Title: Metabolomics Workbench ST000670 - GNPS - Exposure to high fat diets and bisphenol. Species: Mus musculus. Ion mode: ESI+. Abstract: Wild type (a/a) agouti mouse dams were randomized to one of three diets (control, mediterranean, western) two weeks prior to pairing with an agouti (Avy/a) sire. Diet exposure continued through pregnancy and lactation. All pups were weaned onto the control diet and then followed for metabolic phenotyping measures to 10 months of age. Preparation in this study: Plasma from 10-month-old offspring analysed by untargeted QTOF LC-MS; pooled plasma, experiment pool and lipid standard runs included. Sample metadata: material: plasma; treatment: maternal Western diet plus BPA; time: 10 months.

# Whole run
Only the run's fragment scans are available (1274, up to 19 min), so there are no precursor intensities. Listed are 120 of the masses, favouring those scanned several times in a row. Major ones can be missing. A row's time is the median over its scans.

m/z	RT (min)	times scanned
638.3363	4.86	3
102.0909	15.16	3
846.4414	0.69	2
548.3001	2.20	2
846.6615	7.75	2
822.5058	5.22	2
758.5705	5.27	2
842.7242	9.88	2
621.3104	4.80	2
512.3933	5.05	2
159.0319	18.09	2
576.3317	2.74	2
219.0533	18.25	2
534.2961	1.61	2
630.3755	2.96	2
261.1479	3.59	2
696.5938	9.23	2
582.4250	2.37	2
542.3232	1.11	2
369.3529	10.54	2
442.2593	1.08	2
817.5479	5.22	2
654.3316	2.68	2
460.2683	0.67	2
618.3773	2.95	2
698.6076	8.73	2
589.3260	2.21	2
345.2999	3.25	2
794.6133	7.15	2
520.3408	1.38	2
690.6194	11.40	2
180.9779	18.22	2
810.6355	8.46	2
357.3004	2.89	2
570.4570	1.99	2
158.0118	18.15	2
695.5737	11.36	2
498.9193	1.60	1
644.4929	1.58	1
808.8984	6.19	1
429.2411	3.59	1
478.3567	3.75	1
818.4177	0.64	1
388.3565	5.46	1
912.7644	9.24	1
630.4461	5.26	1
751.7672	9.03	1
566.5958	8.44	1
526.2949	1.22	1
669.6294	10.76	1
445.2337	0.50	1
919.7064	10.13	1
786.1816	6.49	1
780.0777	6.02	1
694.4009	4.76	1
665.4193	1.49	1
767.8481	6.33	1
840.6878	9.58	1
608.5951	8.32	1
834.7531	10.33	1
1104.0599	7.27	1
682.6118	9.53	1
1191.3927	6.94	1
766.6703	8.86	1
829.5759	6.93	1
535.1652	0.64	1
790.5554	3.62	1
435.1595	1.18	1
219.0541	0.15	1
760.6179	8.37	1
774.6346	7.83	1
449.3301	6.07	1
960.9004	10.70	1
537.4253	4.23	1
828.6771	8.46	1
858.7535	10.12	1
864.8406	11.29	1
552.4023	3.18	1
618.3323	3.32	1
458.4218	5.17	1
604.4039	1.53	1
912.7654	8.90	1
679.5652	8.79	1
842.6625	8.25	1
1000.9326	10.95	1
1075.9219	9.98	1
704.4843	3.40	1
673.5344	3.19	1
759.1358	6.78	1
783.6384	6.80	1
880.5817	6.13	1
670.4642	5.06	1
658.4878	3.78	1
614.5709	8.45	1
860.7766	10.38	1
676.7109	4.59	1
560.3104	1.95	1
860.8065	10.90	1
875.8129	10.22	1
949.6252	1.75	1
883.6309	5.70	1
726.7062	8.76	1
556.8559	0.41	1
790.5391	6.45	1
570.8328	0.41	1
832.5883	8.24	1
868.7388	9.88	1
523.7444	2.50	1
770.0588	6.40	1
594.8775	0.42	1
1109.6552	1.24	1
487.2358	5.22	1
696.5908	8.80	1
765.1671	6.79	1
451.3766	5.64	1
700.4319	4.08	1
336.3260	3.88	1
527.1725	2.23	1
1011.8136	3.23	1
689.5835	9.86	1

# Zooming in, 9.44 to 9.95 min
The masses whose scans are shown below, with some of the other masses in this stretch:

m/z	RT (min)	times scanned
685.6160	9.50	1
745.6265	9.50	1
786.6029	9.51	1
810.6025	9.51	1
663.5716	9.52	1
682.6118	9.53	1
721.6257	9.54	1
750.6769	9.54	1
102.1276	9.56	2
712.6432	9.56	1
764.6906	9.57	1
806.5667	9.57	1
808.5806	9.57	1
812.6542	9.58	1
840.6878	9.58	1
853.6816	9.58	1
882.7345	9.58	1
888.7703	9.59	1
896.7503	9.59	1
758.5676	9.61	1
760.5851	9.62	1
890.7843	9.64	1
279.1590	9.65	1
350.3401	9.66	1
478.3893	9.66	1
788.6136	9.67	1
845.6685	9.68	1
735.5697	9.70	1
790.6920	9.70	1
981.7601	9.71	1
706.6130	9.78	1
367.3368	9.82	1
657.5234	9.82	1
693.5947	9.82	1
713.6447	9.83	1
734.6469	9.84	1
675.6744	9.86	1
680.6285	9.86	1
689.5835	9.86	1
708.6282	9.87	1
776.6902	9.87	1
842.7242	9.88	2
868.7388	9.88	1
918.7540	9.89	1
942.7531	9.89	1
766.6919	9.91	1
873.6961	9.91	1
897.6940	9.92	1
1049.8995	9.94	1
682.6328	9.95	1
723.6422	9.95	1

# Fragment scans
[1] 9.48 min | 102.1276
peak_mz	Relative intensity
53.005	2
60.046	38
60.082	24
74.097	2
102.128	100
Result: Ion formula probably C6H16N+.

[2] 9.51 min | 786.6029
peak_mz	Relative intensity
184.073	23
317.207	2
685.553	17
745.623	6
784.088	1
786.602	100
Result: [M+H]+ of PC 36:2, C44H84NO8P (rule-based lipid annotation).
Peak assignments:
  786.602 C44H85NO8P+ (precursor)
  685.553 C40H78O6P+
  184.073 C5H15NO4P+

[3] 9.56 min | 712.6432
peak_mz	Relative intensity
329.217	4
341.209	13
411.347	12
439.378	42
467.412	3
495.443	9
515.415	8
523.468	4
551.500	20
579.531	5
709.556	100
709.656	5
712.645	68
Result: Lipid: TG 40:0 (C43H82O6, [M+NH4]+).
Peak assignments:
  712.645 C43H86NO6+ (precursor)
  579.531 C37H71O4+
  551.500 C35H67O4+
  495.443 C31H59O4+
  439.378 C27H51O4+
  411.347 C25H47O4+

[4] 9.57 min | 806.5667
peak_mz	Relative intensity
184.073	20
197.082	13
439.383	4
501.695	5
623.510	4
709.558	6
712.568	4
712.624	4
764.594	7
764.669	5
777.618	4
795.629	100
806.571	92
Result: Ion formula probably C46H81NO8P+.

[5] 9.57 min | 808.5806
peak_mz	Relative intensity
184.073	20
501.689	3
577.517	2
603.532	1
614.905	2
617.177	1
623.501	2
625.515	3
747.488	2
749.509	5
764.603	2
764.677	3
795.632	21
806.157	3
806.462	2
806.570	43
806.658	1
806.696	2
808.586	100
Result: Comes out with scan 2, and together they fit one molecule, C44H84NO8P, as [M+H]+ there and [M+Na]+ here. The ion is then C44H84NNaO8P+.

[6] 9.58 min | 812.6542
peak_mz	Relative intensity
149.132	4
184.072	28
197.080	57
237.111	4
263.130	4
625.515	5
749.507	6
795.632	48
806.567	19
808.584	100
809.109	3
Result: Ion formula probably C47H91NO7P+. Estimated probability 0.64.
Peak assignments:
  795.632 C47H88O7P+
  625.515 C34H74O7P+
  237.111 C13H17O4+
  197.080 C10H13O4+
  184.072 C5H15NO4P+
  149.132 C11H17+

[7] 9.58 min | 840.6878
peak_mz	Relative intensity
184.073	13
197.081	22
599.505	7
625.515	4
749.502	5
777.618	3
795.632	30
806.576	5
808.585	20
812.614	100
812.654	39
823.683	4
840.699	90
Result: Losses from the precursor: C2H4 to 812.654, C2H7N to 795.632.

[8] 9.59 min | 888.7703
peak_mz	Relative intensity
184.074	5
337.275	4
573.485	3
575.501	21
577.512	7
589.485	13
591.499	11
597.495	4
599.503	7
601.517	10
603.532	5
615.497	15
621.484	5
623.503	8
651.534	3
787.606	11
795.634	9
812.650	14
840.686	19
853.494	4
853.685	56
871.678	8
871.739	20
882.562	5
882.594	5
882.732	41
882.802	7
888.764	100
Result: Ion formula probably C55H102NO7+.

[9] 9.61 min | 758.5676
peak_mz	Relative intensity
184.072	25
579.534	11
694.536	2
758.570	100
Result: Likely formula C42H80NO8P ([M+H]+, ion C42H81NO8P+). Estimated probability 0.92. Likely class: Glycerophospholipids.
Peak assignments:
  758.570 C42H81NO8P+ (precursor)
  694.536 C37H77NO8P+
  579.534 C37H71O4+
  184.072 C5H15NO4P+

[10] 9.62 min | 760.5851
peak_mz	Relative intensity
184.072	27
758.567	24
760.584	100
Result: Probably PC 34:1, C42H82NO8P, as [M+H]+. Estimated probability 0.89.
Peak assignments:
  760.584 C42H83NO8P+ (precursor)
  184.072 C5H15NO4P+

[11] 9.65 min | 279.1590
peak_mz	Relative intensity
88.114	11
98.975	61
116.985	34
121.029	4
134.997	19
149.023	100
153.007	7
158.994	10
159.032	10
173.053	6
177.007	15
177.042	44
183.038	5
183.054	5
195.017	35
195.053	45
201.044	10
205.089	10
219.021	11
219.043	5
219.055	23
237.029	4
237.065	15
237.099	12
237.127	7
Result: Likely formula C16H22O4 ([M+H]+, ion C16H23O4+). Some main peaks are unassigned, so the spectrum may be mixed.

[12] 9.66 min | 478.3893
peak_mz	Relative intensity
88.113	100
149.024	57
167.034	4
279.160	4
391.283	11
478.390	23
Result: Ion formula probably C29H52NO4+. Estimated probability 0.83.
Peak assignments:
  478.390 C29H52NO4+ (precursor)
  391.283 C24H39O4+
  149.024 C8H5O3+
  88.113 C5H14N+

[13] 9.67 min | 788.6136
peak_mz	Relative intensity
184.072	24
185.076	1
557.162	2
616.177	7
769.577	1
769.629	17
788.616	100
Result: [M+H]+ of PC 36:1, C44H86NO8P (rule-based lipid annotation).
Peak assignments:
  788.616 C44H87NO8P+ (precursor)
  184.072 C5H15NO4P+

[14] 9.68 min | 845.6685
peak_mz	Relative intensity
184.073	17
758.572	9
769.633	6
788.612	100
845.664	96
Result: Ion formula probably C53H90NaO6+. Another ion of the same compound would help confirm this.

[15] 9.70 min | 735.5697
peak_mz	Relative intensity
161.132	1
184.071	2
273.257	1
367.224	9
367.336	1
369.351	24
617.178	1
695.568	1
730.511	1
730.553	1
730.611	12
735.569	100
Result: A weak lead: CE 22:6;O, C49H76O3, [M+Na]+. Another ion of the same compound would help confirm this. Estimated probability 0.66.

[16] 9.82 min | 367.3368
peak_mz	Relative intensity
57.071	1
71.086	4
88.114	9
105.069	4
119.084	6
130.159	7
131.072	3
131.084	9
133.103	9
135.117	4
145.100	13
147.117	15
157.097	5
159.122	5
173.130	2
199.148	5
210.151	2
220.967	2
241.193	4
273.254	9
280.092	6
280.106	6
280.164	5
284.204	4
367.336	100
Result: Ion formula probably C27H43+. A better scan would help confirm this.

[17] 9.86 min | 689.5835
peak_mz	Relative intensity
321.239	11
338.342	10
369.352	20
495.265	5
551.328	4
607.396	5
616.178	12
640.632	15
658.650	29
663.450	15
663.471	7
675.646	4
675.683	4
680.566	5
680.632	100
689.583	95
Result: Ion formula probably C47H77O3+. A better scan would help confirm this. Some main peaks are unassigned, so the spectrum may be mixed.

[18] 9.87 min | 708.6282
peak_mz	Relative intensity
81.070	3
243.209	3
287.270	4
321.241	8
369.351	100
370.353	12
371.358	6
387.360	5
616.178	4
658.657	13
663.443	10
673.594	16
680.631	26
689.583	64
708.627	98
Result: Ion formula probably C47H82NO3+. Estimated probability 0.74. Likely class: Steroids and steroid derivatives.
Peak assignments:
  708.627 C47H82NO3+ (precursor)
  680.631 C46H82NO2+
  673.594 C47H77O2+
  387.360 C27H47O+
  369.351 C27H45+
  321.241 C20H33O3+

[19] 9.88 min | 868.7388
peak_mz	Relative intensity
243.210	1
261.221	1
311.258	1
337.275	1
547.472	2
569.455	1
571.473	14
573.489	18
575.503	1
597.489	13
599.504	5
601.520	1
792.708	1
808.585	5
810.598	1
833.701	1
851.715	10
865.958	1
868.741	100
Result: Lipid: TG 52:6 (C55H94O6, [M+NH4]+).
Peak assignments:
  868.741 C55H98NO6+ (precursor)
  851.715 C55H95O6+
  833.701 C55H93O5+
  601.520 C39H69O4+
  599.504 C39H67O4+
  597.489 C39H65O4+
  575.503 C37H67O4+
  573.489 C37H65O4+
  571.473 C37H63O4+
  569.455 C37H61O4+
  547.472 C35H63O4+
  337.275 C21H37O3+
  311.258 C19H35O3+
  261.221 C18H29O+

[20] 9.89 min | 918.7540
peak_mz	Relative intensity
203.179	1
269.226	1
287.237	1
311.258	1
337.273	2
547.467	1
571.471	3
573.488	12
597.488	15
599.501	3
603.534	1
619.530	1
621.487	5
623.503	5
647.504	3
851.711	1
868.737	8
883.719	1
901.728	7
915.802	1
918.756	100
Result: Ion formula C59H100NO6+; adduct and structure open. Estimated probability 0.98. Likely class: Glycerolipids.
Peak assignments:
  918.756 C59H100NO6+ (precursor)
  901.728 C59H97O6+
  868.737 C55H98NO6+
  851.711 C55H95O6+
  647.504 C43H67O4+
  623.503 C41H67O4+
  621.487 C41H65O4+
  619.530 C39H71O5+
  603.534 C39H71O4+
  599.501 C39H67O4+
  597.488 C39H65O4+
  573.488 C37H65O4+
  571.471 C37H63O4+
  337.273 C21H37O3+
  311.258 C19H35O3+
  287.237 C20H31O+
  269.226 C20H29+

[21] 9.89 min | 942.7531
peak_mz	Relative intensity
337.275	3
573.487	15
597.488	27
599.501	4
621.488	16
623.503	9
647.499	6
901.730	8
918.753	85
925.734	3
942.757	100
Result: Ion formula C61H100NO6+; adduct and structure open.

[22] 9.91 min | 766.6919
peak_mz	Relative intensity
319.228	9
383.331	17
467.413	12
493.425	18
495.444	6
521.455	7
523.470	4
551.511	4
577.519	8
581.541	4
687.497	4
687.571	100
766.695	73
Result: Ion formula probably C47H92NO6+.

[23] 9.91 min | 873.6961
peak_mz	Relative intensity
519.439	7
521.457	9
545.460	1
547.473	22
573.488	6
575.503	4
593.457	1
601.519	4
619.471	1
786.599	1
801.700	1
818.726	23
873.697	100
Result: Appears at about the same time as scan 19, and the two masses fit one molecule, C55H94O6, as [M+NH4]+ there and [M+Na]+ here. The ion is then C55H94NaO6+.
Peak assignments:
  873.697 C55H94NaO6+ (precursor)
  545.460 C35H61O4+

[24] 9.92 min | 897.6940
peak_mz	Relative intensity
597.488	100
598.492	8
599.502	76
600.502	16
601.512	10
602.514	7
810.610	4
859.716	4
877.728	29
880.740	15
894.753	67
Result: Ion formula probably C57H94NaO6+. Estimated probability 0.59. Likely class: Glycerolipids.
Peak assignments:
  601.512 C37H70NaO4+

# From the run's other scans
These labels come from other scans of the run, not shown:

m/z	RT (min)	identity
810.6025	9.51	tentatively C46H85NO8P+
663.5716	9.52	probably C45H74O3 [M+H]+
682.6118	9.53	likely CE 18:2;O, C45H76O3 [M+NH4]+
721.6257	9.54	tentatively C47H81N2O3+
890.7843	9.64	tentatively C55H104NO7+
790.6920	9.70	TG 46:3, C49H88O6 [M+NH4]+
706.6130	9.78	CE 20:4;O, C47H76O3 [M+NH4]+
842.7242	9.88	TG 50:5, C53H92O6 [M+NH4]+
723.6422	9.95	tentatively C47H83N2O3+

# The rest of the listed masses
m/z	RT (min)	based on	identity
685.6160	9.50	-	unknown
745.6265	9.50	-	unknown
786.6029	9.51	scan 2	PC 36:2, C44H84NO8P [M+H]+
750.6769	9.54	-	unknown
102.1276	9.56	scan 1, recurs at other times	tentatively C6H16N+ (perhaps background, or a peak's tail)
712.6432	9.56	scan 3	TG 40:0, C43H82O6 [M+NH4]+
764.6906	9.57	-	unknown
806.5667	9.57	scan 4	tentatively C46H81NO8P+
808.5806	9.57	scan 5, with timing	probably [M+Na]+ of the molecule that gives 786.6029 (PC 36:2)
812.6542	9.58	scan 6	tentatively C47H91NO7P+
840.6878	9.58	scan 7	unknown
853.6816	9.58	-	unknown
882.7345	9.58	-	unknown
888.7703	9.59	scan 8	tentatively C55H102NO7+
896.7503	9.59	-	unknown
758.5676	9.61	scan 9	probably C42H80NO8P [M+H]+
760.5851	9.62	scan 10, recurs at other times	likely PC 34:1, C42H82NO8P [M+H]+ (perhaps background, or a peak's tail)
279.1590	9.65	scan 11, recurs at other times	probably C16H22O4 [M+H]+ (the spectrum may be mixed) (perhaps background, or a peak's tail)
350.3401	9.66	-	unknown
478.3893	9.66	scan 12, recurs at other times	tentatively C29H52NO4+ (perhaps background, or a peak's tail)
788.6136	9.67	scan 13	PC 36:1, C44H86NO8P [M+H]+
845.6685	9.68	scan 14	tentatively C53H90NaO6+
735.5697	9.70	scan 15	tentatively CE 22:6;O, C49H76O3 [M+Na]+
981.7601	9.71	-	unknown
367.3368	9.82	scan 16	tentatively C27H43+
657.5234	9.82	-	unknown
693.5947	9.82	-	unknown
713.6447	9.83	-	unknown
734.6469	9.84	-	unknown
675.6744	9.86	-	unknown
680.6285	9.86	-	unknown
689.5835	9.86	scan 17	tentatively C47H77O3+ (the spectrum may be mixed)
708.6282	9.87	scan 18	tentatively C47H82NO3+
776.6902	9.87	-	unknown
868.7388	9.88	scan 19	TG 52:6, C55H94O6 [M+NH4]+
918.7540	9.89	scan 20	C59H100NO6+
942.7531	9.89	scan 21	probably C61H100NO6+
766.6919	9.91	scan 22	tentatively C47H92NO6+
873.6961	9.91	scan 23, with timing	probably [M+Na]+ of the molecule that gives 868.7388 (TG 52:6)
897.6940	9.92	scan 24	tentatively C57H94NaO6+
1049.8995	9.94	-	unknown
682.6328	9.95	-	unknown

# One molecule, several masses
- At 9.51 min, 2 masses probably come from one molecule, PC 36:2 (C44H84NO8P): 786.6029 [M+H]+ and 808.5806 [M+Na]+.
- At 9.88 min, 2 masses probably come from one molecule, TG 52:6 (C55H94O6): 868.7388 [M+NH4]+ and 873.6961 [M+Na]+.